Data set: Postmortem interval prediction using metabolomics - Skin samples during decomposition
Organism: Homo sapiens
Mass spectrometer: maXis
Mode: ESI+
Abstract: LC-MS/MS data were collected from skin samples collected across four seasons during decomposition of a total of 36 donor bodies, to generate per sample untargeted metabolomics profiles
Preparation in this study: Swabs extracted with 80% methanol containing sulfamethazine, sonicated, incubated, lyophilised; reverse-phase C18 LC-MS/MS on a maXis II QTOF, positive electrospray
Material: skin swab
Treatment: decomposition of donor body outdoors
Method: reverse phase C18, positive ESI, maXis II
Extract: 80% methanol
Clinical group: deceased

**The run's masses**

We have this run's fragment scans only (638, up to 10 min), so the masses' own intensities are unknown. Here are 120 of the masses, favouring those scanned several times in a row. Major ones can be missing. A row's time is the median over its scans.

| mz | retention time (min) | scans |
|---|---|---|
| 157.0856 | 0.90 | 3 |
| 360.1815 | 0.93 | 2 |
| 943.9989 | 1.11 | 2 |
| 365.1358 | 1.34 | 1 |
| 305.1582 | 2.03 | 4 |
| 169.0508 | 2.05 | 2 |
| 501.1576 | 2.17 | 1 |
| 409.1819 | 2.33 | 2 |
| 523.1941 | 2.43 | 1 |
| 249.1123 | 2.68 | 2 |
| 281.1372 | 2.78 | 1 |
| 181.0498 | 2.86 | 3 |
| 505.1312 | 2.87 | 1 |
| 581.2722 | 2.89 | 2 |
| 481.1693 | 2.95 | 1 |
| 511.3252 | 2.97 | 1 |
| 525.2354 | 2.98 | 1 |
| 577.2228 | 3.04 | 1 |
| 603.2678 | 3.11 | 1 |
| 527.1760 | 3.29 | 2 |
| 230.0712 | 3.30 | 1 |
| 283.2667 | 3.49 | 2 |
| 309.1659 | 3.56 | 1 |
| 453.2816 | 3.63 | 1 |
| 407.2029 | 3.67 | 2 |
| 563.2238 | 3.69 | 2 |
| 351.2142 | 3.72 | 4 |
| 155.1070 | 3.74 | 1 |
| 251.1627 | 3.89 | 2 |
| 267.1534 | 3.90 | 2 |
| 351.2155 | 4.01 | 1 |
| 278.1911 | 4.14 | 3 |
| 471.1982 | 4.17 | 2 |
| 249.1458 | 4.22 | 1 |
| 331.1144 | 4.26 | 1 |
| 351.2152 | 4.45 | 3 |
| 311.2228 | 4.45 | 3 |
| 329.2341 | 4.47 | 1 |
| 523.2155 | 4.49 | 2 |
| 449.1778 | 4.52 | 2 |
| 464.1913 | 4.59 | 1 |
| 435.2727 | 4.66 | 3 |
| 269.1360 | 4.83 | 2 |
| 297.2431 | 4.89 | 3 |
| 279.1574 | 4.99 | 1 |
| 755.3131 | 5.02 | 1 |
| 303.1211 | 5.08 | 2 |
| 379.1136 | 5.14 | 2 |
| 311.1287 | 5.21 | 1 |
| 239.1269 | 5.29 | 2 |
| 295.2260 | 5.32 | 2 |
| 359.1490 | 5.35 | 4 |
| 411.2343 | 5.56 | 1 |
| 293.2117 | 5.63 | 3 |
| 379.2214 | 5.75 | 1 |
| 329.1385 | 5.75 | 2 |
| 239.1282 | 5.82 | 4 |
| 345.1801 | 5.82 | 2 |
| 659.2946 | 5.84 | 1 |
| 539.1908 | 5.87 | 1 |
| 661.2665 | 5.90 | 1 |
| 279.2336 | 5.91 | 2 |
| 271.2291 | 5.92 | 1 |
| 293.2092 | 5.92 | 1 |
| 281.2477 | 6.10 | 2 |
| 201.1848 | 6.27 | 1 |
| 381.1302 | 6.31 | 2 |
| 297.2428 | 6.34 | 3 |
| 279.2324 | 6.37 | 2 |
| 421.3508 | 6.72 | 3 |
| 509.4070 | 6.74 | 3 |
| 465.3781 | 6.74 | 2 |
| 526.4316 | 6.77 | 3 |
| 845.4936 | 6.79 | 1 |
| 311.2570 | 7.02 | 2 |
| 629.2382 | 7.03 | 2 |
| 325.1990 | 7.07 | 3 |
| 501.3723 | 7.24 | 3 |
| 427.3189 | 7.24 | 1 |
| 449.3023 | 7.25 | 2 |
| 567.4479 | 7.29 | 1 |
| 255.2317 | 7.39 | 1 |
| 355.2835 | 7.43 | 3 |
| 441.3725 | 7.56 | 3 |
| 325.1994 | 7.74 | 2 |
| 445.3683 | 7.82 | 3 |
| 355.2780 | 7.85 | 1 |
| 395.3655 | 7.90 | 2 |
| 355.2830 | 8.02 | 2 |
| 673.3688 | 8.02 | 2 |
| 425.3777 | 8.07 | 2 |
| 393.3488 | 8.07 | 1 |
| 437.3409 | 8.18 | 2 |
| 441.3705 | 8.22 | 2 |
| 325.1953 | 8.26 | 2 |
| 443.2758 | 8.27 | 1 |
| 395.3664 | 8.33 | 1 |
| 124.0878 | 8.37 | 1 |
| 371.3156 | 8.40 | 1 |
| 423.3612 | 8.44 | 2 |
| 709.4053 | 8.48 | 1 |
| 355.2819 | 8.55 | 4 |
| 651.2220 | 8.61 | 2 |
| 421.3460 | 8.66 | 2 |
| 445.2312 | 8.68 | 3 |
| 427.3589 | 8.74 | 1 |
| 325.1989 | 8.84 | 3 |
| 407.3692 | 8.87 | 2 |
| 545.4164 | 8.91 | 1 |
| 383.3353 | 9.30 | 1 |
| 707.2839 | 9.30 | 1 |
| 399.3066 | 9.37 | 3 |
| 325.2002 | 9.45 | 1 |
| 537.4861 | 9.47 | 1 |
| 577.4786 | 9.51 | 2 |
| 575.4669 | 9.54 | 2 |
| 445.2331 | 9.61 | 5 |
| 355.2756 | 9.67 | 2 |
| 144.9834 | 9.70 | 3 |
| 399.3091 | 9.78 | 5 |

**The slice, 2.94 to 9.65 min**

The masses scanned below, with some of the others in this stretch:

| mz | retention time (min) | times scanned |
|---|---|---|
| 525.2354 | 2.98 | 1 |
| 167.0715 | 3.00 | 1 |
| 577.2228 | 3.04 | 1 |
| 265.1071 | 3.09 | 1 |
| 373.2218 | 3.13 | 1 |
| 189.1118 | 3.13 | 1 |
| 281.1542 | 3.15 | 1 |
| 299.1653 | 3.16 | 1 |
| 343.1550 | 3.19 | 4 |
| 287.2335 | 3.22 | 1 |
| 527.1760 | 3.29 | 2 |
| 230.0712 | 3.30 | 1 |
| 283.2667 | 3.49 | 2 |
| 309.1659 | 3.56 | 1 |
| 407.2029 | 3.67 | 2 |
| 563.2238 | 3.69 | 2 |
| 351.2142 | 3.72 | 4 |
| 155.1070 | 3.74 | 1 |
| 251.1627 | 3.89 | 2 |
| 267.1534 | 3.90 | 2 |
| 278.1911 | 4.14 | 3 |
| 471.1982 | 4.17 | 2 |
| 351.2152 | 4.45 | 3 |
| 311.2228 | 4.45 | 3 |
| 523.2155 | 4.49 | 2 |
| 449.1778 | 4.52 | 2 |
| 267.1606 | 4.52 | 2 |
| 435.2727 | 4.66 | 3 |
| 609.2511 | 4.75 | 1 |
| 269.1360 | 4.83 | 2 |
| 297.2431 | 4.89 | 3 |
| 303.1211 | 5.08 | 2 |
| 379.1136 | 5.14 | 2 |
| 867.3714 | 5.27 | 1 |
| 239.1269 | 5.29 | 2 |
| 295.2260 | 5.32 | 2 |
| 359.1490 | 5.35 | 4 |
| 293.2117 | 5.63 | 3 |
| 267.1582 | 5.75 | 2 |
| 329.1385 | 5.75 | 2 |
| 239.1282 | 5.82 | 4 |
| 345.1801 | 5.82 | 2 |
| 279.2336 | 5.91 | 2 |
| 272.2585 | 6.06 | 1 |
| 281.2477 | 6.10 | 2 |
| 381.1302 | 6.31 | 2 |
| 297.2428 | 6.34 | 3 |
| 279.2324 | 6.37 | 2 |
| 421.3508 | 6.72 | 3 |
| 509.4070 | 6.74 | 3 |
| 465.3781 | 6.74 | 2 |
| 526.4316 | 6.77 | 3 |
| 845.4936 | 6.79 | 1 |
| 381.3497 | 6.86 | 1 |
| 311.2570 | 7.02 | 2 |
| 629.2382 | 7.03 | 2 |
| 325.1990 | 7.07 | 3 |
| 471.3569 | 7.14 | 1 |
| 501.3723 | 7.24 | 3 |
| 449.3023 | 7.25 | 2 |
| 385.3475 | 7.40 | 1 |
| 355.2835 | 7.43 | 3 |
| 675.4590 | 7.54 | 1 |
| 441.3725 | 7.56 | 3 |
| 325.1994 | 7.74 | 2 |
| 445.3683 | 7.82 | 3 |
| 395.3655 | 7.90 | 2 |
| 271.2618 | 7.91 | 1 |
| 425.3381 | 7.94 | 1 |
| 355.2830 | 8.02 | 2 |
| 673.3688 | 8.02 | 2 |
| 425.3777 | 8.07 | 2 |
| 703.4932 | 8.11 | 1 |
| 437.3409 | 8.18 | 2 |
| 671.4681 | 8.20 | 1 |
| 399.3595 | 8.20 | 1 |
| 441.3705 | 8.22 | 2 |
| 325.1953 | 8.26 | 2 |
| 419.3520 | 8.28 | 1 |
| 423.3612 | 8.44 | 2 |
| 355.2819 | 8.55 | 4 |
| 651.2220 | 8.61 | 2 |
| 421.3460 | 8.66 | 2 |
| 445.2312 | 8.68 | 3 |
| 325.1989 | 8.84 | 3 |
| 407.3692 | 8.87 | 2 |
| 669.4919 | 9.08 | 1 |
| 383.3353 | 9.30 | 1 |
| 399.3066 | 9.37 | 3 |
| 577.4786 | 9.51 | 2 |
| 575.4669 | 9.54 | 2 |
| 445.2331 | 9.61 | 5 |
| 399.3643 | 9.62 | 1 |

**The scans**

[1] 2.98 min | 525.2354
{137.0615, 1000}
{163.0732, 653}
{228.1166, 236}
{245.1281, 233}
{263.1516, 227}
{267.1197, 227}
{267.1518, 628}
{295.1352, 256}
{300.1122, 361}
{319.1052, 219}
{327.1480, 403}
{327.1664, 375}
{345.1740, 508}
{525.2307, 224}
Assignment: Ion formula probably C26H37O11+. This scan alone may not settle the call.

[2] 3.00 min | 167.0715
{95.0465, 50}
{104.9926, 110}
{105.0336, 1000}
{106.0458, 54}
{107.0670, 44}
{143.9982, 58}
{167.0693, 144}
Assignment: Tentatively 2-Hydroxyethyl benzoate, O=C(OCCO)c1ccccc1 (C9H10O3, [M+H]+). This scan alone may not settle the call. Confidence 0.52.
Possible structures for C9H10O3 [M+H]+ (probability):
  2-Hydroxyethyl benzoate, O=C(OCCO)c1ccccc1, p=0.52
  2-phenyl-1,3-dioxolan-2-ol, OC1(c2ccccc2)OCCO1, p=0.03
  something else, p=0.45
Peaks:
  105.0336 C7H5O+ loss of C2H6O2
  167.0693 C9H11O3+ (precursor)

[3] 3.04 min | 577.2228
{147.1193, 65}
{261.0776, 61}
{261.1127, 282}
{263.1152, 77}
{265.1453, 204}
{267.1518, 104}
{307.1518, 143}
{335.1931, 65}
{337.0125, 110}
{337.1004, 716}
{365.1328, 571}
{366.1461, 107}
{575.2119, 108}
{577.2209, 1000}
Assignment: C27H38NaO12+; most likely C27H38O12 as [M+Na]+. No structure assigned. This ion alone may not settle the call. Confidence 0.79.
Peaks:
  261.0776 C14H13O5+
  265.1453 C15H21O4+
  365.1328 C20H22NaO5+
  577.2209 C27H38NaO12+ (precursor)

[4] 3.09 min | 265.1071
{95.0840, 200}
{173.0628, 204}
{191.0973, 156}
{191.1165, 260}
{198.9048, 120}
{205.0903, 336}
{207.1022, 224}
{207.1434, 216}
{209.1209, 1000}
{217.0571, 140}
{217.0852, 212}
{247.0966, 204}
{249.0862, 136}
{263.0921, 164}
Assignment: The ion is C14H17O5+. This scan alone may not settle the call.

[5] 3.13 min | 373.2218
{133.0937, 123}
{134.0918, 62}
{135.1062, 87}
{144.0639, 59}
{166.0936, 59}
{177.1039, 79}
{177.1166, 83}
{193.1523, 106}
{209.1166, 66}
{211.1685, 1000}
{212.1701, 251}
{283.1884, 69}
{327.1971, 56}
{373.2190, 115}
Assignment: C19H33O7+; most likely C19H32O7 as [M+H]+. No structure assigned. This scan alone may not settle the call. Confidence 0.76.
Peaks:
  209.1166 C12H17O3+ loss of C7H16O4
  211.1685 C13H23O2+ loss of C6H10O5
  283.1884 C16H27O4+ loss of C3H6O3
  373.2190 C19H33O7+ (precursor)

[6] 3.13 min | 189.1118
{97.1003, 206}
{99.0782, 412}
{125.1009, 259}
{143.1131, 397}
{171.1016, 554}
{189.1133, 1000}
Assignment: C9H17O4+; most likely C9H16O4 as [M+H]+. No structure assigned.

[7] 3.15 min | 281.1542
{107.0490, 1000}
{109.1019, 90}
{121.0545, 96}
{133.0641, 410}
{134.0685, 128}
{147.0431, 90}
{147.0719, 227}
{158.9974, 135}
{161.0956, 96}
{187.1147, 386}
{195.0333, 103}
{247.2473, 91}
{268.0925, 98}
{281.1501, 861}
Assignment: Low-mass fragments fit 109.1019 C8H13+.

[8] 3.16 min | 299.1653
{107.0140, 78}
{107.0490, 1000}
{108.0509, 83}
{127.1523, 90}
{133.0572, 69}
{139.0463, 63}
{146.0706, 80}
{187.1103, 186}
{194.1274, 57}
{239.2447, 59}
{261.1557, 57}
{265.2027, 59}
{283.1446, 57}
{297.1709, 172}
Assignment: Ion formula probably C19H23O3+. Confidence 0.69.
Possible structures for C19H22O3 [M+H]+ (probability):
  1,7-bis(4-hydroxyphenyl)heptan-3-one, O=C(CCCCc1ccc(O)cc1)CCc1ccc(O)cc1, p=0.13
  something else, p=0.87
Peaks:
  107.0490 C7H7O+ loss of C12H16O2
  187.1103 C13H15O+ loss of C6H8O2

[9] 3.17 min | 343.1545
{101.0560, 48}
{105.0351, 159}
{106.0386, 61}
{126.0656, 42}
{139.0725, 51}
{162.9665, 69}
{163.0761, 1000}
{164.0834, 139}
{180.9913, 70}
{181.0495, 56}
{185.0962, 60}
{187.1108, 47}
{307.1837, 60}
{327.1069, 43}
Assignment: Tentatively Di(propylene glycol) dibenzoate, CC(COCC(C)OC(=O)c1ccccc1)OC(=O)c1ccccc1 (C20H22O5, [M+H]+). This scan alone may not settle the call. Confidence 0.50.
Possible structures for C20H22O5 [M+H]+ (probability):
  Di(propylene glycol) dibenzoate, CC(COCC(C)OC(=O)c1ccccc1)OC(=O)c1ccccc1, p=0.50
  2-(2-benzoyloxypropoxy)propyl benzoate, CC(COC(=O)c1ccccc1)OCC(C)OC(=O)c1ccccc1, p=0.04
  something else, p=0.46
Peaks:
  105.0351 C7H5O+
  163.0761 C10H11O2+ loss of C10H12O3
  181.0495 C9H9O4+ loss of C11H14O
  185.0962 C13H13O+ loss of C7H10O4
  187.1108 C13H15O+ loss of C7H8O4

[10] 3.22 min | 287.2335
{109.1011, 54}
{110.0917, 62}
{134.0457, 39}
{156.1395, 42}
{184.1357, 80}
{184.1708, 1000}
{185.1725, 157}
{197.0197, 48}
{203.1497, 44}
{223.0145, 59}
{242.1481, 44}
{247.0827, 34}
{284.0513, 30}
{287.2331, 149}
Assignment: Likely carboxymethyl-dimethyl-[3-(octanoylamino)propyl]azanium, CCCCCCCC(=O)NCCC[N+](C)(C)CC(=O)[O-] (C15H30N2O3, [M+H]+). This scan alone may not settle the call. Confidence 0.74.
Possible structures for C15H30N2O3 [M+H]+ (probability):
  carboxymethyl-dimethyl-[3-(octanoylamino)propyl]azanium, CCCCCCCC(=O)NCCC[N+](C)(C)CC(=O)[O-], p=0.74
  something else, p=0.26
Peaks:
  109.1011 C8H13+ loss of C7H18N2O3
  156.1395 C9H18NO+ (piece *CNC(=O)CCCCCCC)
  184.1708 C11H22NO+ (piece *CCCNC(=O)CCCCCCC)
  287.2331 C15H31N2O3+ (precursor)

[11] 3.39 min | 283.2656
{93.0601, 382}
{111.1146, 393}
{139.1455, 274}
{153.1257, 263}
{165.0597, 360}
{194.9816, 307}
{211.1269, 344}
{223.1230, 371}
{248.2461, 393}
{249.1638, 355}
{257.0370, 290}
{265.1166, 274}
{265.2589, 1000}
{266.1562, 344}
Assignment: Ion formula probably C18H35O2+. This scan alone may not settle the call. Much of the strong signal is not assigned to this ion.

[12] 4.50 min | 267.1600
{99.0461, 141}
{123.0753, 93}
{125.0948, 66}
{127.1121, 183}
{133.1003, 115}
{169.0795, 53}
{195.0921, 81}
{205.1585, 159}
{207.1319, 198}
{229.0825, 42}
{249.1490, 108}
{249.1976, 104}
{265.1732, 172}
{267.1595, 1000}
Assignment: Ion formula probably C15H23O4+. This scan alone may not settle the call.

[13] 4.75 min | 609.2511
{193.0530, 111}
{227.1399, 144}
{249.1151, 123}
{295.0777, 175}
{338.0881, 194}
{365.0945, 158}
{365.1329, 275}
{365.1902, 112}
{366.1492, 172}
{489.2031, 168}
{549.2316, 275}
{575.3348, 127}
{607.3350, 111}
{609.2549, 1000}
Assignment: Mass differences fit C2H4O2 to 549.2316.

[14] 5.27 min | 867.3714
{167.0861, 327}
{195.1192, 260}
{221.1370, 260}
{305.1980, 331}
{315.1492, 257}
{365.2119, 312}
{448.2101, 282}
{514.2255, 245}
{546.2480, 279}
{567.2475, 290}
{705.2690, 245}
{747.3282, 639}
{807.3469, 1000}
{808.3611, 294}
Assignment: Mass differences fit C2H4O2 to 807.3469.

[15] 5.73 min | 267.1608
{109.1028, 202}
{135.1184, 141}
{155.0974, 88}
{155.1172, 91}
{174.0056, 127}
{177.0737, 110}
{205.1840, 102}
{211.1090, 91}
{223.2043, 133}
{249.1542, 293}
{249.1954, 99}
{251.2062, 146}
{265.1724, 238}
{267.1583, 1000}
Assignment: Ion formula probably C15H23O4+. This scan alone may not settle the call.

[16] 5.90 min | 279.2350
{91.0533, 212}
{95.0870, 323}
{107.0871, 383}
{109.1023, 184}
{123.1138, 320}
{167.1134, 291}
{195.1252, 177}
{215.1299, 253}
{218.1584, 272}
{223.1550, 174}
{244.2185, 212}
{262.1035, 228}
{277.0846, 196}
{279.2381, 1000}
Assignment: Low-mass fragments fit 109.1023 C8H13+, 107.0871 C8H11+, 95.0870 C7H11+.

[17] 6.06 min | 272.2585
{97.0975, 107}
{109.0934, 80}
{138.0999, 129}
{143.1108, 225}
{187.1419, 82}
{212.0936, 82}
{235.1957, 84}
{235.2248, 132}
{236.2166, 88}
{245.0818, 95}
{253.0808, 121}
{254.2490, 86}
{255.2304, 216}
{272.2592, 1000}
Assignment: Ion formula probably C16H34NO2+.

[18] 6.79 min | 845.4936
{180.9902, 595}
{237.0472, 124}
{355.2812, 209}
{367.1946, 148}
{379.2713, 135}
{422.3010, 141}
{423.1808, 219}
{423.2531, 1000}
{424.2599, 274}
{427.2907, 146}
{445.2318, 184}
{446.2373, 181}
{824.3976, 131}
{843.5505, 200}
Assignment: Ion formula probably C40H79O14P2+. This ion alone may not settle the call. Confidence 0.56.
Peaks:
  180.9902 C4H6O6P+
  355.2812 C21H39O4+

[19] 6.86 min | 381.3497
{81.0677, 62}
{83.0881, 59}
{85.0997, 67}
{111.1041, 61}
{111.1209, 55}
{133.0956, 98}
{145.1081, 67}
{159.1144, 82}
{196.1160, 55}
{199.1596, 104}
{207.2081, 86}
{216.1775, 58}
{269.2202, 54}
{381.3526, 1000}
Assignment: Ion formula probably C28H45+. This scan alone may not settle the call.

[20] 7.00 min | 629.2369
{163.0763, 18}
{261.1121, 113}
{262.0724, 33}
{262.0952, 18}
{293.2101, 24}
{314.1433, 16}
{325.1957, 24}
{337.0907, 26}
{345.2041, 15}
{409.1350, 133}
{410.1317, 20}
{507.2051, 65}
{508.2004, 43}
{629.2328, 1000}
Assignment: Ion formula probably C36H37O10+. This ion alone may not settle the call.

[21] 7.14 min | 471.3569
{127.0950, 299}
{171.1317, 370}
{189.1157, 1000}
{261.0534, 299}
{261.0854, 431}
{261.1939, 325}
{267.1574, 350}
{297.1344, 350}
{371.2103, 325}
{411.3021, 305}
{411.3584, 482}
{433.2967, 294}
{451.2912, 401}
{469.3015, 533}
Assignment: Unknown.

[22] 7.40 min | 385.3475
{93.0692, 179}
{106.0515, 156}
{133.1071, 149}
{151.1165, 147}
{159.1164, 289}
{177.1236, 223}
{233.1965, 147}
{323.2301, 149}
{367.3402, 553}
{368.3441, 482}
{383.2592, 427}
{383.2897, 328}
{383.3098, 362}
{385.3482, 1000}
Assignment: Ion formula probably C27H45O+. This scan alone may not settle the call.

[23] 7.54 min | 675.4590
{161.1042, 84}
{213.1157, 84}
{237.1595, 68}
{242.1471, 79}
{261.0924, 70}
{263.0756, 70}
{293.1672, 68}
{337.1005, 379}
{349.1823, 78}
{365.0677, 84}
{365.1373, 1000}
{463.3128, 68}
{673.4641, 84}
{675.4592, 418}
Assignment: Ion formula probably C34H68NaO11+. This ion alone may not settle the call.

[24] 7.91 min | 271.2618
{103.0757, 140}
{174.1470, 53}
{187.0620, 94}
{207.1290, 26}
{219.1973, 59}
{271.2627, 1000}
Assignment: Ion formula probably C17H35O2+.

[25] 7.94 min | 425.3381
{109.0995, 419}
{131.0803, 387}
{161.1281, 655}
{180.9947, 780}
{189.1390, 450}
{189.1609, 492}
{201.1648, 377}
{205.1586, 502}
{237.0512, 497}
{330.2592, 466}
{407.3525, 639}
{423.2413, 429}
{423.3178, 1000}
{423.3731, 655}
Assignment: Low-mass fragments fit 131.0803 C5H11N2O2+.

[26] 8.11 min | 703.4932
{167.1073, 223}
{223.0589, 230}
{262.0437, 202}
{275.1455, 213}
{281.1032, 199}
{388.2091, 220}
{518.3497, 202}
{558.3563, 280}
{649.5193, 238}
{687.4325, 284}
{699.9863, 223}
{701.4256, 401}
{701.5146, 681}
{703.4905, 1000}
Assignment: The ion is C36H72NaO11+. This ion alone may not settle the call.

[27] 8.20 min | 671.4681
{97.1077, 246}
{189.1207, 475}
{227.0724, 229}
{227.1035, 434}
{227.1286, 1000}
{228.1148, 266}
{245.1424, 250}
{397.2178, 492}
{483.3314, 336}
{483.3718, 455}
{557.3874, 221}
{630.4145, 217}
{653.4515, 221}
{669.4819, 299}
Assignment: The ion is C37H67O10+. This scan alone may not settle the call. Much of the strong signal is not assigned to this ion.

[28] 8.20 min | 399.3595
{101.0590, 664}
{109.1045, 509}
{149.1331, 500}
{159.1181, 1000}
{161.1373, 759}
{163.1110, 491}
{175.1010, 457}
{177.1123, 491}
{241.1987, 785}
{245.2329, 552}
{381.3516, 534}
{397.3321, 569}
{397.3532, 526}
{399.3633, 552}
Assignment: Ion formula probably C28H47O+. This scan alone may not settle the call. Much of the strong signal is not assigned to this ion.

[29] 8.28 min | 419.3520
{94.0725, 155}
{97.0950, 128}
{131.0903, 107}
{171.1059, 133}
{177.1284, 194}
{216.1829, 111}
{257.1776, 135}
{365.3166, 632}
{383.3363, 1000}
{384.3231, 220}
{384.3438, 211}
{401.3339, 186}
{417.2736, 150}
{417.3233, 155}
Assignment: Ion formula probably C27H47O3+.

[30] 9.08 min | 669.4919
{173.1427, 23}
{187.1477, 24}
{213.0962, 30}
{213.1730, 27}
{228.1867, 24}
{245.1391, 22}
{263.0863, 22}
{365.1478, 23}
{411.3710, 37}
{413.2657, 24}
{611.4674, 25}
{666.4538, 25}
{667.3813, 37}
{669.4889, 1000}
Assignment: Ion formula probably C36H70NaO9+. This ion alone may not settle the call.

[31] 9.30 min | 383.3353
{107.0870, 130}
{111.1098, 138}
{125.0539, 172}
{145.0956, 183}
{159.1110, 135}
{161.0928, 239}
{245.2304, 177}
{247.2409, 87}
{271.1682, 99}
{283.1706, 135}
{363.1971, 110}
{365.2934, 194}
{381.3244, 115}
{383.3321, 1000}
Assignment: Low-mass fragments fit 145.0956 C6H13N2O2+, 107.0870 C8H11+.

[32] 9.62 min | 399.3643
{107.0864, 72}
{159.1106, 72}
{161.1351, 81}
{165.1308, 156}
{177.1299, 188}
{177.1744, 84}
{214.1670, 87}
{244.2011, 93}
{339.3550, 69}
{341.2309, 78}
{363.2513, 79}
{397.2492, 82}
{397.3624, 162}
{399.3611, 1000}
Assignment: Low-mass fragments fit 107.0864 C8H11+.

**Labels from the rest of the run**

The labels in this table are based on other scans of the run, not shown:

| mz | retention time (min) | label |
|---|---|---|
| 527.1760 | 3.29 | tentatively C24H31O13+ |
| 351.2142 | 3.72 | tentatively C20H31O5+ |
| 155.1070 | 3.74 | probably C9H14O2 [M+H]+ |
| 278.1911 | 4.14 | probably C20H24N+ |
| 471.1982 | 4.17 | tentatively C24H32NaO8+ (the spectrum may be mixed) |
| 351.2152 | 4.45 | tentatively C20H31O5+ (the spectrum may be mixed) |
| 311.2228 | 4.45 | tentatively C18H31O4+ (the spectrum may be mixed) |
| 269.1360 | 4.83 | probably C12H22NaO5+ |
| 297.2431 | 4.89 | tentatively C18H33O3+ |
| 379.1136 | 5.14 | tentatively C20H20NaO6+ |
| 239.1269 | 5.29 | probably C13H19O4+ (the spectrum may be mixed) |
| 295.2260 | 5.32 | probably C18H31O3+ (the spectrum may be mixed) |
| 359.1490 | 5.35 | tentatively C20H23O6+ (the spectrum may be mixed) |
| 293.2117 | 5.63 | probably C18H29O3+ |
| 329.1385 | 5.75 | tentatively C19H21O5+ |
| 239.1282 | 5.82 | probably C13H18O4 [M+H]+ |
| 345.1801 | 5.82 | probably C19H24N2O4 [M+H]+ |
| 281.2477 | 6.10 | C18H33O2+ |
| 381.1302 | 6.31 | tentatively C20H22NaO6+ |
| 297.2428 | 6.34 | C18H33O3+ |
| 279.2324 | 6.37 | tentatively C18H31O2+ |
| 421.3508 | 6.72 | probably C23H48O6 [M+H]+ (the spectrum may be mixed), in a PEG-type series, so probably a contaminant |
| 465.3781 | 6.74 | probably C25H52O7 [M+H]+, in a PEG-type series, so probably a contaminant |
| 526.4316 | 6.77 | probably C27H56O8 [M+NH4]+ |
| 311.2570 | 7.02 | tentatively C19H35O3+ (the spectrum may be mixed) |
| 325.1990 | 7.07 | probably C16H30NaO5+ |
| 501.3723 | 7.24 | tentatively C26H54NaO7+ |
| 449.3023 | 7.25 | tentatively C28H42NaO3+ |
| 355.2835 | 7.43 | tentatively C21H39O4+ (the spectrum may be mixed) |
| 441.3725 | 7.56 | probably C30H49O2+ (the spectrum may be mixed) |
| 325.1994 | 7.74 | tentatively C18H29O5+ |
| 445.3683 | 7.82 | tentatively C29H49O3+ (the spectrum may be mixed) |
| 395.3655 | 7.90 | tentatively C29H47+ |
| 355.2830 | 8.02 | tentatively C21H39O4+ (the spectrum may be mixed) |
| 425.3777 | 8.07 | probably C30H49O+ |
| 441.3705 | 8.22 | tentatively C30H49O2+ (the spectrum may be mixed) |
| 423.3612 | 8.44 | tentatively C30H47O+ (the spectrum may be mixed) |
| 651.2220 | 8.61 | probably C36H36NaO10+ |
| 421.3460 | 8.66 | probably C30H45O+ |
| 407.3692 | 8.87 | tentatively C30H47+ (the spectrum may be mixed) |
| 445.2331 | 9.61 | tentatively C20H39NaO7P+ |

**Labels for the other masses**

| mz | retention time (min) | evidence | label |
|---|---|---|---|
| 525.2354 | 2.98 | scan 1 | tentatively C26H37O11+ |
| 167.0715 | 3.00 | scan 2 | tentatively 2-Hydroxyethyl benzoate, C9H10O3 [M+H]+, usually a lab contaminant |
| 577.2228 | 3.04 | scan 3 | probably C27H38O12 [M+Na]+ |
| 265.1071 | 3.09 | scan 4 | probably C14H17O5+ |
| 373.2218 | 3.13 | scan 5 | probably C19H32O7 [M+H]+ |
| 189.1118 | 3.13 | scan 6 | probably C9H16O4 [M+H]+ |
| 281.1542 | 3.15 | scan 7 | unlabelled |
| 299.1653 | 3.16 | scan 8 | tentatively C19H23O3+ |
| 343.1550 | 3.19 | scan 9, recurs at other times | tentatively Di(propylene glycol) dibenzoate, C20H22O5 [M+H]+, usually a lab contaminant (perhaps background, or a peak's tail) |
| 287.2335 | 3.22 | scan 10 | likely carboxymethyl-dimethyl-[3-(octanoylamino)propyl]azanium, C15H30N2O3 [M+H]+, usually a lab contaminant |
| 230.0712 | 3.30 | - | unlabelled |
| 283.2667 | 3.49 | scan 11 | tentatively C18H35O2+ (the spectrum may be mixed) |
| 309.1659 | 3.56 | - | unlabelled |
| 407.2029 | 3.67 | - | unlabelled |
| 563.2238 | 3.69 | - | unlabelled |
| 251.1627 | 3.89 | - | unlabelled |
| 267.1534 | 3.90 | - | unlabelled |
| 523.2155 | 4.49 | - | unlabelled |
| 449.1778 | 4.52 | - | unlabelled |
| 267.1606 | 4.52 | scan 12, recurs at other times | tentatively C15H23O4+ (perhaps background, or a peak's tail) |
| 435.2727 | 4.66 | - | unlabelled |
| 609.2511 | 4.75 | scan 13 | unlabelled |
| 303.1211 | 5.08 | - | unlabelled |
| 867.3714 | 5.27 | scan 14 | unlabelled |
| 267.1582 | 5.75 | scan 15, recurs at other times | tentatively C15H23O4+ (perhaps background, or a peak's tail) |
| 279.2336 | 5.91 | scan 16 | unlabelled |
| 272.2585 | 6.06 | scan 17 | tentatively C16H34NO2+ |
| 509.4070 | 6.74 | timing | probably [M+H]+ of the molecule that gives 526.4316 (C27H56O8) |
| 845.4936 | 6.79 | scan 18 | tentatively C40H79O14P2+ |
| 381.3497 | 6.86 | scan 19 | tentatively C28H45+ |
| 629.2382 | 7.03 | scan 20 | tentatively C36H37O10+ |
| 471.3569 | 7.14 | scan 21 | unlabelled |
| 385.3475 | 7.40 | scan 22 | tentatively C27H45O+ |
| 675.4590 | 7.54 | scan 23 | tentatively C34H68NaO11+ |
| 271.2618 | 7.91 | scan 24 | tentatively C17H35O2+ |
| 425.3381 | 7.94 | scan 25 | unlabelled |
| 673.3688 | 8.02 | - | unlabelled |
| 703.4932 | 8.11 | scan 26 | probably C36H72NaO11+ |
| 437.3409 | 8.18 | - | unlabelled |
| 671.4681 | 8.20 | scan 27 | probably C37H67O10+ (the spectrum may be mixed) |
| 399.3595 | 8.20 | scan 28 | tentatively C28H47O+ (the spectrum may be mixed) |
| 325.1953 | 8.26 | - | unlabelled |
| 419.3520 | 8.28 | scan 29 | tentatively C27H47O3+ |
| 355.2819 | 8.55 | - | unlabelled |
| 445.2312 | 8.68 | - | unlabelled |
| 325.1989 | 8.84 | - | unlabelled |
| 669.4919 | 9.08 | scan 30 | tentatively C36H70NaO9+ |
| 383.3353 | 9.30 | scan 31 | unlabelled |
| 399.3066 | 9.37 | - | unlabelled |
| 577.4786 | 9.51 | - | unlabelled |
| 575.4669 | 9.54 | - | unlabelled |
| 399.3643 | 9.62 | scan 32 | unlabelled |

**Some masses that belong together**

- At 6.77 min, 2 masses probably come from one molecule, C27H56O8: 526.4316 [M+NH4]+ and 509.4070 [M+H]+.